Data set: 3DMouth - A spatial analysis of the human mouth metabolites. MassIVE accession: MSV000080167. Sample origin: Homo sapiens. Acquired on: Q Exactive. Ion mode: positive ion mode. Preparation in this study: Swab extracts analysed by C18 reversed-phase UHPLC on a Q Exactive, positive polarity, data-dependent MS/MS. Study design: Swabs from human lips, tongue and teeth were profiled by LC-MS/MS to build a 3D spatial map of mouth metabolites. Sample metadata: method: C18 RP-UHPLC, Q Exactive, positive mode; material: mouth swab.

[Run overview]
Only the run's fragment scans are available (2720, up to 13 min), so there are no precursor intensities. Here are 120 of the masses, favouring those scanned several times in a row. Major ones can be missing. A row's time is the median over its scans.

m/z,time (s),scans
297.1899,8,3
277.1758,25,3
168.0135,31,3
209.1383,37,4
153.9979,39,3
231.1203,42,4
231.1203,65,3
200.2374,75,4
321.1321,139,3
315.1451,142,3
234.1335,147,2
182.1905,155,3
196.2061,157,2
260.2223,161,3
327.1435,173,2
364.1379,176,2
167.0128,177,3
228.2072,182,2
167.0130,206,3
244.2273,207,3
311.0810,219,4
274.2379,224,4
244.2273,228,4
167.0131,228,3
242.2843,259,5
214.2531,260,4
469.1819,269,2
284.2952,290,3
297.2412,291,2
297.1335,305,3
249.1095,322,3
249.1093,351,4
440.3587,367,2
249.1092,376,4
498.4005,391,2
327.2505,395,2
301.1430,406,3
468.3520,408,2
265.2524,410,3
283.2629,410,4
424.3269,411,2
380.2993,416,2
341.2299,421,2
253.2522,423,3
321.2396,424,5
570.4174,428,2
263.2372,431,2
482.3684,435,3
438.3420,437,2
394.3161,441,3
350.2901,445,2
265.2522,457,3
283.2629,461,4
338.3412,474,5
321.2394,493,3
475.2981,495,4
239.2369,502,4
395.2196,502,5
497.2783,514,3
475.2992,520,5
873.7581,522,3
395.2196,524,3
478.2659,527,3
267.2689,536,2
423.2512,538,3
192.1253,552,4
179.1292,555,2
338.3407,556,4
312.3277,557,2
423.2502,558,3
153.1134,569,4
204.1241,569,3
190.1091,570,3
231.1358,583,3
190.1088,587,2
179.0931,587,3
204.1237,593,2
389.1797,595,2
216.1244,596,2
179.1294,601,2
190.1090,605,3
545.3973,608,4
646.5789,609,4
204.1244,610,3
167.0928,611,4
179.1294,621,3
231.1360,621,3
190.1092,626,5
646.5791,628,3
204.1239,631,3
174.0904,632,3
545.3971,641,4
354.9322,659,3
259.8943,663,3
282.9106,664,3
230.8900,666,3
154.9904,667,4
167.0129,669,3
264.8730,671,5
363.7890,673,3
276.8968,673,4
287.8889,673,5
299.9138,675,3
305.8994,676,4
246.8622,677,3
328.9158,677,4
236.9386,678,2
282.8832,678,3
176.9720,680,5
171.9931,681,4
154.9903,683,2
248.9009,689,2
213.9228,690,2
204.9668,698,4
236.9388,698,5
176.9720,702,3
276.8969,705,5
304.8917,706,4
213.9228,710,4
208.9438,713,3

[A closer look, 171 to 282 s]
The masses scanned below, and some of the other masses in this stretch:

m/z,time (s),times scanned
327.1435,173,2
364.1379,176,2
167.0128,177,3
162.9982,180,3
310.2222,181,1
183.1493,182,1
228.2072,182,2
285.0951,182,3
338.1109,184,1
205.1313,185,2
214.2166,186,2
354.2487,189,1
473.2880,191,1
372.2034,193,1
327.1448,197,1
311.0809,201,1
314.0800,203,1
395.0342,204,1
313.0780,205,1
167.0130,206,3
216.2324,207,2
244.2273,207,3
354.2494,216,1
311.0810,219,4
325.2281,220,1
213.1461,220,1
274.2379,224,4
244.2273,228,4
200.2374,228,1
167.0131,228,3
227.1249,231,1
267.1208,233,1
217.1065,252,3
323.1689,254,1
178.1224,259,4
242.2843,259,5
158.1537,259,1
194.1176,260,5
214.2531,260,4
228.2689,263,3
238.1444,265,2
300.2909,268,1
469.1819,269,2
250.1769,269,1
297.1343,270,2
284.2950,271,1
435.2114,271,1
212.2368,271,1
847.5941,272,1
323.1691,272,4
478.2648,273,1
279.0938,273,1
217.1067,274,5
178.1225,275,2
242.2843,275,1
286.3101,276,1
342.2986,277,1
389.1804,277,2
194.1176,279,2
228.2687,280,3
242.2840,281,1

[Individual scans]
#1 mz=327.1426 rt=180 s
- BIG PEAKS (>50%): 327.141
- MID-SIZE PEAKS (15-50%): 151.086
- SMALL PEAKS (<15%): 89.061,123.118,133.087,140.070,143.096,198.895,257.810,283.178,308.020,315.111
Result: Tentative composition C14H24NaO7+. This spectrum alone may not be enough to confirm it.

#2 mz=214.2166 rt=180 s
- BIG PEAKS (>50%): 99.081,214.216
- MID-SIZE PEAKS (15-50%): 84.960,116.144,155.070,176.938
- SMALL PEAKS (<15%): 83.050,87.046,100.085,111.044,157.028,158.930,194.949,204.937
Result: Likely formula C13H27NO ([M+H]+, ion C13H28NO+). Estimated probability 0.75.
Fragment ions: 83.050 C5H7O+ | 99.081 C6H11O+ (C7H17N lost) | 116.144 C7H18N+ (C6H10O lost) | 214.216 C13H28NO+ (precursor)

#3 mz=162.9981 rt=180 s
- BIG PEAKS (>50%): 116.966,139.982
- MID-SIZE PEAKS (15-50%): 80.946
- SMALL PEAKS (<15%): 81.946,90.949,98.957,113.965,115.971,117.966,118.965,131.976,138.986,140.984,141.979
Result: Likely inorganic or metal-containing ion. Estimated probability 0.80.

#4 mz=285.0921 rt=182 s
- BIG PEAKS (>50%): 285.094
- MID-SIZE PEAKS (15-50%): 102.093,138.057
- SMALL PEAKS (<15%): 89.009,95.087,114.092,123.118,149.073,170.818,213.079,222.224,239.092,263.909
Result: Low-mass fragments fit 138.057 C7H8NO2+, 123.118 C9H15+, 102.093 C5H12NO+, 95.087 C7H11+.

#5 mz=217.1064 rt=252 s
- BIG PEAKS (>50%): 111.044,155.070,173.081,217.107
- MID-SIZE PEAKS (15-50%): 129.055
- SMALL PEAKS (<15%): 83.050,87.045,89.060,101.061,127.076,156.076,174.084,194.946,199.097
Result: Composition C10H17O5+; not identified further. Estimated probability 0.99.
Fragment ions: 83.050 C5H7O+ (C5H10O4 lost) | 89.060 C4H9O2+ (C6H8O3 lost) | 101.061 C5H9O2+ (C5H8O3 lost) | 111.044 C6H7O2+ (C4H10O3 lost) | 127.076 C7H11O2+ (C3H6O3 lost) | 129.055 C6H9O3+ (C4H8O2 lost) | 155.070 C8H11O3+ (C2H6O2 lost) | 173.081 C8H13O4+ (C2H4O lost) | 199.097 C10H15O4+ (H2O lost) | 217.107 C10H17O5+ (precursor)

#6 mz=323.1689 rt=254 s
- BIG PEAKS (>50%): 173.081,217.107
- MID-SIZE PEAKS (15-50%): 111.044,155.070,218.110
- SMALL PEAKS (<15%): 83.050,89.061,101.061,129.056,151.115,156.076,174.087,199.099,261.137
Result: Composition C14H27O8+; not identified further. Estimated probability 0.98.
Fragment ions: 111.044 C6H7O2+ | 129.056 C6H9O3+ (C8H18O5 lost) | 155.070 C8H11O3+ | 173.081 C8H13O4+ (C6H14O4 lost) | 217.107 C10H17O5+ (C4H10O3 lost)

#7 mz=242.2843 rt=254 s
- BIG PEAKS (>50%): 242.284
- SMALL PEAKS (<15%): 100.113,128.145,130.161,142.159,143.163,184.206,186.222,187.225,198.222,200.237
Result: Putatively Tetrabutylammonium (C16H36N, [M]+): CCCC[N+](CCCC)(CCCC)CCCC.
Fragment ions: 100.113 C6H14N+ (C10H22 lost) | 128.145 C8H18N+ (C8H18 lost) | 130.161 C8H20N+ (C8H16 lost) | 142.159 C9H20N+ (C7H16 lost) | 184.206 C12H26N+ (C4H10 lost) | 186.222 C12H28N+ (C4H8 lost) | 242.284 C16H36N+ (precursor)

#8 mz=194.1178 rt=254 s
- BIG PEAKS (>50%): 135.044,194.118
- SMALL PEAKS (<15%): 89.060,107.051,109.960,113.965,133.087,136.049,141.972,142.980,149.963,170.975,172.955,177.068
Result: Composition C11H16NO2+; not identified further. Estimated probability 0.99.
Fragment ions: 107.051 C7H7O+ (C4H9NO lost) | 135.044 C8H7O2+ (C3H9N lost) | 194.118 C11H16NO2+ (precursor)

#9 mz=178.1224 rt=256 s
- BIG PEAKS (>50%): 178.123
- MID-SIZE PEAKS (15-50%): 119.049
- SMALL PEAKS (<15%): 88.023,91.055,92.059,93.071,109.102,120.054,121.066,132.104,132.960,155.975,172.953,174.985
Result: Composition C11H16NO+; not identified further. Estimated probability 1.00.
Fragment ions: 91.055 C7H7+ (C4H9NO lost) | 119.049 C8H7O+ (C3H9N lost) | 121.066 C8H9O+ (C3H7N lost) | 178.123 C11H16NO+ (precursor)

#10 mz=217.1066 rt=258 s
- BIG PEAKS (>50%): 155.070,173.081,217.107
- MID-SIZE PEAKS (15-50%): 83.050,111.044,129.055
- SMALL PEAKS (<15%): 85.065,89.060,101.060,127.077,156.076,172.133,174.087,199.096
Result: Composition C10H17O5+; not identified further. Estimated probability 0.99.
Fragment ions: 83.050 C5H7O+ (C5H10O4 lost) | 89.060 C4H9O2+ (C6H8O3 lost) | 101.060 C5H9O2+ (C5H8O3 lost) | 111.044 C6H7O2+ (C4H10O3 lost) | 127.077 C7H11O2+ (C3H6O3 lost) | 129.055 C6H9O3+ (C4H8O2 lost) | 155.070 C8H11O3+ (C2H6O2 lost) | 173.081 C8H13O4+ (C2H4O lost) | 199.096 C10H15O4+ (H2O lost) | 217.107 C10H17O5+ (precursor)

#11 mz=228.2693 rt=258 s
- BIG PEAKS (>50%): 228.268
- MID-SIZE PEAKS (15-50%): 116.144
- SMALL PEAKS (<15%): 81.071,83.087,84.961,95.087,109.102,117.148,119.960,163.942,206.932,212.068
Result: Composition C15H34N+; not identified further. Estimated probability 1.00.
Fragment ions: 116.144 C7H18N+ (C8H16 lost) | 228.268 C15H34N+ (precursor)

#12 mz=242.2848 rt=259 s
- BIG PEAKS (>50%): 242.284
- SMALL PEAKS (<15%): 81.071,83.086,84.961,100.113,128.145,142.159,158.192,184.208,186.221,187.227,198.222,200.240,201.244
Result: Composition C16H36N+; not identified further. Estimated probability 0.90.
Fragment ions: 83.086 C6H11+ | 100.113 C6H14N+ (C10H22 lost) | 128.145 C8H18N+ (C8H18 lost) | 142.159 C9H20N+ (C7H16 lost) | 158.192 C10H24N+ (C6H12 lost) | 184.208 C12H26N+ (C4H10 lost) | 186.221 C12H28N+ (C4H8 lost) | 198.222 C13H28N+ (C3H8 lost) | 242.284 C16H36N+ (precursor)

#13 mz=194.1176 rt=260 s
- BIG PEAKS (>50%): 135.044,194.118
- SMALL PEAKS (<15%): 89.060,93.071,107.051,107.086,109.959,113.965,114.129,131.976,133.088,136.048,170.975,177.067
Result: Composition C11H16NO2+; not identified further. Estimated probability 0.99.
Fragment ions: 107.051 C7H7O+ (C4H9NO lost) | 135.044 C8H7O2+ (C3H9N lost) | 194.118 C11H16NO2+ (precursor)

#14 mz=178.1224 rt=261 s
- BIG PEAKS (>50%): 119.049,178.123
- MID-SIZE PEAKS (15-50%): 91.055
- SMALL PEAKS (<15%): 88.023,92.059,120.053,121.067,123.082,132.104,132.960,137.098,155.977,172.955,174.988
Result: Composition C11H16NO+; not identified further. Estimated probability 1.00.
Fragment ions: 91.055 C7H7+ (C4H9NO lost) | 119.049 C8H7O+ (C3H9N lost) | 121.067 C8H9O+ (C3H7N lost) | 178.123 C11H16NO+ (precursor)

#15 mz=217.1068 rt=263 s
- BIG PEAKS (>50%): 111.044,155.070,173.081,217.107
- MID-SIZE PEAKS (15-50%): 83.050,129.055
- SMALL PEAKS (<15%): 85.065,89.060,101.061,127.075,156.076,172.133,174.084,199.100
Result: Composition C10H17O5+; not identified further. Estimated probability 0.99.
Fragment ions: 83.050 C5H7O+ (C5H10O4 lost) | 85.065 C5H9O+ (C5H8O4 lost) | 89.060 C4H9O2+ (C6H8O3 lost) | 101.061 C5H9O2+ (C5H8O3 lost) | 111.044 C6H7O2+ (C4H10O3 lost) | 127.075 C7H11O2+ (C3H6O3 lost) | 129.055 C6H9O3+ (C4H8O2 lost) | 155.070 C8H11O3+ (C2H6O2 lost) | 173.081 C8H13O4+ (C2H4O lost) | 217.107 C10H17O5+ (precursor)

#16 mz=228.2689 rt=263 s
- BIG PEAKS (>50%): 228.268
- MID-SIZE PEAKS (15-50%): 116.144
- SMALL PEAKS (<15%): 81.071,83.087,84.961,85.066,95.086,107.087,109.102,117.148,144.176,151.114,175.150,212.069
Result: Composition C15H34N+; not identified further. Estimated probability 0.98.
Fragment ions: 83.087 C6H11+ | 116.144 C7H18N+ (C8H16 lost) | 228.268 C15H34N+ (precursor)

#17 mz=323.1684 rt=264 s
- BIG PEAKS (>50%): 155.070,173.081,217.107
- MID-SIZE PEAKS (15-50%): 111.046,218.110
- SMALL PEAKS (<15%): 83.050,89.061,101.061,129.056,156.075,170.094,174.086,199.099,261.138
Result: Composition C14H27O8+; not identified further. Estimated probability 0.98. Class: Fatty Acyls.
Fragment ions: 111.046 C6H7O2+ | 129.056 C6H9O3+ (C8H18O5 lost) | 155.070 C8H11O3+ | 173.081 C8H13O4+ (C6H14O4 lost) | 217.107 C10H17O5+ (C4H10O3 lost)

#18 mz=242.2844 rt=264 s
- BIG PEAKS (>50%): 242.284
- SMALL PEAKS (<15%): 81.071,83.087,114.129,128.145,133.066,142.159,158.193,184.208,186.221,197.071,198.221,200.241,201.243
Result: Composition C16H36N+; not identified further. Estimated probability 0.90.
Fragment ions: 83.087 C6H11+ | 114.129 C7H16N+ (C9H20 lost) | 128.145 C8H18N+ (C8H18 lost) | 142.159 C9H20N+ (C7H16 lost) | 184.208 C12H26N+ (C4H10 lost) | 186.221 C12H28N+ (C4H8 lost) | 198.221 C13H28N+ (C3H8 lost) | 242.284 C16H36N+ (precursor)

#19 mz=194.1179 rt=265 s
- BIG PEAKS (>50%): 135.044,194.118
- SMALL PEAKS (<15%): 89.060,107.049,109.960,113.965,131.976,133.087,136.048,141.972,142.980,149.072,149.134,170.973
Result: Composition C11H16NO2+; not identified further. Estimated probability 0.99.
Fragment ions: 107.049 C7H7O+ (C4H9NO lost) | 135.044 C8H7O2+ (C3H9N lost) | 194.118 C11H16NO2+ (precursor)

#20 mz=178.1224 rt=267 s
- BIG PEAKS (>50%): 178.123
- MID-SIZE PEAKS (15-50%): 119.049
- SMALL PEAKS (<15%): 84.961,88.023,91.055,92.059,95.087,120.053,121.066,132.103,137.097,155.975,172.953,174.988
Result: Composition C11H16NO+; not identified further. Estimated probability 1.00.
Fragment ions: 91.055 C7H7+ (C4H9NO lost) | 119.049 C8H7O+ (C3H9N lost) | 121.066 C8H9O+ (C3H7N lost) | 178.123 C11H16NO+ (precursor)

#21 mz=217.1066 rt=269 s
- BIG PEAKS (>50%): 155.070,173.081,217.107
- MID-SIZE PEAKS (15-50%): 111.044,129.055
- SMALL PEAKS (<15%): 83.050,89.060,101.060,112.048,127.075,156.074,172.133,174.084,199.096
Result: Composition C10H17O5+; not identified further. Estimated probability 0.99.
Fragment ions: 83.050 C5H7O+ (C5H10O4 lost) | 89.060 C4H9O2+ (C6H8O3 lost) | 101.060 C5H9O2+ (C5H8O3 lost) | 111.044 C6H7O2+ (C4H10O3 lost) | 127.075 C7H11O2+ (C3H6O3 lost) | 129.055 C6H9O3+ (C4H8O2 lost) | 155.070 C8H11O3+ (C2H6O2 lost) | 173.081 C8H13O4+ (C2H4O lost) | 199.096 C10H15O4+ (H2O lost) | 217.107 C10H17O5+ (precursor)

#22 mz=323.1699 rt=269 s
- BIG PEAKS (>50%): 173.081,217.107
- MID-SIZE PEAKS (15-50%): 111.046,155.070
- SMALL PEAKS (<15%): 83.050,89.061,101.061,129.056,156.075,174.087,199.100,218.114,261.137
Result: Composition C14H27O8+; not identified further. Estimated probability 0.98.
Fragment ions: 101.061 C5H9O2+ | 111.046 C6H7O2+ | 129.056 C6H9O3+ (C8H18O5 lost) | 155.070 C8H11O3+ | 173.081 C8H13O4+ (C6H14O4 lost) | 217.107 C10H17O5+ (C4H10O3 lost)

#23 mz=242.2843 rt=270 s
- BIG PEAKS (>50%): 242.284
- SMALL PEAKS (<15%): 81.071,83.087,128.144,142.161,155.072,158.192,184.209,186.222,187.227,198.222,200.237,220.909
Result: Composition C16H36N+; not identified further. Estimated probability 0.90.
Fragment ions: 83.087 C6H11+ | 128.144 C8H18N+ (C8H18 lost) | 142.161 C9H20N+ (C7H16 lost) | 158.192 C10H24N+ (C6H12 lost) | 186.222 C12H28N+ (C4H8 lost) | 198.222 C13H28N+ (C3H8 lost) | 200.237 C13H30N+ (C3H6 lost) | 242.284 C16H36N+ (precursor)

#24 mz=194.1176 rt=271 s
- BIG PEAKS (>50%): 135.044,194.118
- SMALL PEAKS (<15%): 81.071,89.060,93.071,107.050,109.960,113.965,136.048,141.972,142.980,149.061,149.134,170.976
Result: Composition C11H16NO2+; not identified further. Estimated probability 0.99.
Fragment ions: 107.050 C7H7O+ (C4H9NO lost) | 135.044 C8H7O2+ (C3H9N lost) | 194.118 C11H16NO2+ (precursor)

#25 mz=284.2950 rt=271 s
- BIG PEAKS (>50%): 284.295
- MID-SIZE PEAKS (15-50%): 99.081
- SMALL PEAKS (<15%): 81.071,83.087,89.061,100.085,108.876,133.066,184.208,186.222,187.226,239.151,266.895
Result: Likely formula C18H37NO ([M+H]+, ion C18H38NO+). Estimated probability 0.93.
Fragment ions: 99.081 C6H11O+ (C12H27N lost) | 186.222 C12H28N+ (C6H10O lost) | 284.295 C18H38NO+ (precursor)

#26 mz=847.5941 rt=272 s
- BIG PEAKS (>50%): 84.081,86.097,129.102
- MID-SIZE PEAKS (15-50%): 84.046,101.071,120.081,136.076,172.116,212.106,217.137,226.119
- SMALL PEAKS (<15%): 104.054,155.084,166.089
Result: Low-mass fragments fit 101.071 C4H9N2O+, 86.097 C5H12N+, 84.081 C5H10N+, 84.046 C4H6NO+. Often a marker: 86.097 (leucine or isoleucine immonium), 84.081 (lysine or pipecolate immonium), 84.046 (glutamate or glutamine fragment); isomers are possible.

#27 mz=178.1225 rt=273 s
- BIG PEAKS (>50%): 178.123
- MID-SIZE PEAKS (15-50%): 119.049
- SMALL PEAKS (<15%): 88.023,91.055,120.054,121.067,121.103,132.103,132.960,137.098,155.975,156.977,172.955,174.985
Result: Composition C11H16NO+; not identified further. Estimated probability 1.00.
Fragment ions: 91.055 C7H7+ (C4H9NO lost) | 119.049 C8H7O+ (C3H9N lost) | 121.067 C8H9O+ (C3H7N lost) | 178.123 C11H16NO+ (precursor)

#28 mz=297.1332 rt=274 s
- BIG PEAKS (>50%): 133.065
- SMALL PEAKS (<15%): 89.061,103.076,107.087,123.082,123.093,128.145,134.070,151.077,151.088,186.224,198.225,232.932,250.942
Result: Likely formula C15H20O6 ([M+H]+, ion C15H21O6+). Estimated probability 0.94.
Fragment ions: 89.061 C4H9O2+ | 103.076 C5H11O2+ (C10H10O4 lost) | 133.065 C9H9O+ (C6H12O5 lost)

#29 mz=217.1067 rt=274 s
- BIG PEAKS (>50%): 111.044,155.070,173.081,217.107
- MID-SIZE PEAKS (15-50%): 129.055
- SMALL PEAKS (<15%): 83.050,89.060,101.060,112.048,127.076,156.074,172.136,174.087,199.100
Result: Composition C10H17O5+; not identified further. Estimated probability 0.99.
Fragment ions: 83.050 C5H7O+ (C5H10O4 lost) | 89.060 C4H9O2+ (C6H8O3 lost) | 101.060 C5H9O2+ (C5H8O3 lost) | 111.044 C6H7O2+ (C4H10O3 lost) | 127.076 C7H11O2+ (C3H6O3 lost) | 129.055 C6H9O3+ (C4H8O2 lost) | 155.070 C8H11O3+ (C2H6O2 lost) | 173.081 C8H13O4+ (C2H4O lost) | 217.107 C10H17O5+ (precursor)

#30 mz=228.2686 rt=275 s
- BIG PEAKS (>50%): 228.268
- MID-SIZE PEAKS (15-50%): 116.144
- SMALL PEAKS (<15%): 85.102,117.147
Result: Composition C15H34N+; not identified further. Estimated probability 0.98.
Fragment ions: 116.144 C7H18N+ (C8H16 lost) | 228.268 C15H34N+ (precursor)

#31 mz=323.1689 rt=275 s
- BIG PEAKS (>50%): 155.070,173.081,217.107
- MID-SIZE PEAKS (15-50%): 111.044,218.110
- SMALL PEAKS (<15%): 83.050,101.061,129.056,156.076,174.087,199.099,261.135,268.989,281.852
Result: Composition C14H27O8+; not identified further. Estimated probability 0.98.
Fragment ions: 83.050 C5H7O+ | 111.044 C6H7O2+ | 129.056 C6H9O3+ (C8H18O5 lost) | 155.070 C8H11O3+ | 173.081 C8H13O4+ (C6H14O4 lost) | 217.107 C10H17O5+ (C4H10O3 lost) | 261.135 C12H21O6+ (C2H6O2 lost)

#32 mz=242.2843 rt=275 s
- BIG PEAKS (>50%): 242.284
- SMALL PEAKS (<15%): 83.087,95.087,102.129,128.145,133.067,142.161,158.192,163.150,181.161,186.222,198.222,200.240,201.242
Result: Composition C16H36N+; not identified further. Estimated probability 0.90.
Fragment ions: 83.087 C6H11+ | 102.129 C6H16N+ (C10H20 lost) | 128.145 C8H18N+ (C8H18 lost) | 142.161 C9H20N+ (C7H16 lost) | 158.192 C10H24N+ (C6H12 lost) | 186.222 C12H28N+ (C4H8 lost) | 198.222 C13H28N+ (C3H8 lost) | 242.284 C16H36N+ (precursor)

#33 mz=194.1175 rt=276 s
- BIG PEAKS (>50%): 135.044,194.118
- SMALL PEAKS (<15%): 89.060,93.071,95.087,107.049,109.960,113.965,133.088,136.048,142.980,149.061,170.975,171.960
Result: Composition C11H16NO2+; not identified further. Estimated probability 0.99.
Fragment ions: 107.049 C7H7O+ (C4H9NO lost) | 135.044 C8H7O2+ (C3H9N lost) | 194.118 C11H16NO2+ (precursor)

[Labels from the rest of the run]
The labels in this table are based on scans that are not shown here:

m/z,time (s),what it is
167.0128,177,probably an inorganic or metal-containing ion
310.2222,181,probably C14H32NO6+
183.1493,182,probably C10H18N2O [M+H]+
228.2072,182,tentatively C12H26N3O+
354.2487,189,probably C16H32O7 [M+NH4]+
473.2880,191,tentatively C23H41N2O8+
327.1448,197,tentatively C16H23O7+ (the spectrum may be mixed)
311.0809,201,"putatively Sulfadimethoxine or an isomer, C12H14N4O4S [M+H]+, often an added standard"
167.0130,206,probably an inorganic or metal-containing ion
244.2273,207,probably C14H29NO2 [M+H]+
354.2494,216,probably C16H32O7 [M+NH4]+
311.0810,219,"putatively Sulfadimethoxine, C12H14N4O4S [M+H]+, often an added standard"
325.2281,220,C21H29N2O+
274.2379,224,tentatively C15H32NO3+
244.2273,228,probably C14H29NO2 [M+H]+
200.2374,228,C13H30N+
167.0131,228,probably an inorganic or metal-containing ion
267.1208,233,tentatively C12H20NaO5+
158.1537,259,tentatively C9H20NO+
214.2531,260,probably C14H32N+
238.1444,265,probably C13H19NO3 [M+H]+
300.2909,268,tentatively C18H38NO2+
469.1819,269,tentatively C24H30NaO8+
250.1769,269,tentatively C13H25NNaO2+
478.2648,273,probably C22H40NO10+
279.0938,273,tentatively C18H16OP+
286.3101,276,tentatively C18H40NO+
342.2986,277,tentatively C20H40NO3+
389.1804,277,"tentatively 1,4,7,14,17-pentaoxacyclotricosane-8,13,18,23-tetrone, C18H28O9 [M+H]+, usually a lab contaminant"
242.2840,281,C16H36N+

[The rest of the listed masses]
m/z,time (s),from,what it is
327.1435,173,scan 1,tentatively C14H24NaO7+
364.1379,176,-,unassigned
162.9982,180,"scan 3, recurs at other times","probably an inorganic or metal-containing ion (perhaps background, or a peak's tail)"
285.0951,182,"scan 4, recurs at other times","unassigned (perhaps background, or a peak's tail)"
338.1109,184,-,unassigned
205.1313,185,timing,probably [M+Na]+ of the molecule that gives 183.1493 (C10H18N2O)
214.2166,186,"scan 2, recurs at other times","probably C13H27NO [M+H]+ (perhaps background, or a peak's tail)"
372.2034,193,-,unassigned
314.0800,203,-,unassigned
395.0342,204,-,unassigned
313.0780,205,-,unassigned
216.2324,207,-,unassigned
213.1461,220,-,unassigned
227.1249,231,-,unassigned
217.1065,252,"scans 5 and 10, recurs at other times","C10H17O5+ (perhaps background, or a peak's tail)"
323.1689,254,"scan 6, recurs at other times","C14H27O8+ (perhaps background, or a peak's tail)"
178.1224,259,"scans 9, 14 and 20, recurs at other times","C11H16NO+ (perhaps background, or a peak's tail)"
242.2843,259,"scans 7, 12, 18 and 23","putatively Tetrabutylammonium, C16H36N [M]+, usually a lab contaminant"
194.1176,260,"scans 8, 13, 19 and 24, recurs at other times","C11H16NO2+ (perhaps background, or a peak's tail)"
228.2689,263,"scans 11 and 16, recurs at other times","C15H34N+ (perhaps background, or a peak's tail)"
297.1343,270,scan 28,probably C15H20O6 [M+H]+
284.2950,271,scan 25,probably C18H37NO [M+H]+
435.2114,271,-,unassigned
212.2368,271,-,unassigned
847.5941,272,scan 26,unassigned
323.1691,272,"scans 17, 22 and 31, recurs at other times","C14H27O8+ (perhaps background, or a peak's tail)"
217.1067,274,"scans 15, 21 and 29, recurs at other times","C10H17O5+ (perhaps background, or a peak's tail)"
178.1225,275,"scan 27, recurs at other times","C11H16NO+ (perhaps background, or a peak's tail)"
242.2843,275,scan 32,C16H36N+
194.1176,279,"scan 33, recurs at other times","C11H16NO2+ (perhaps background, or a peak's tail)"
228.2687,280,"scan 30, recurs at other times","C15H34N+ (perhaps background, or a peak's tail)"

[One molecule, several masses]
- At 182 s, 2 masses probably come from one molecule, C10H18N2O: 183.1493 [M+H]+ and 205.1313 [M+Na]+.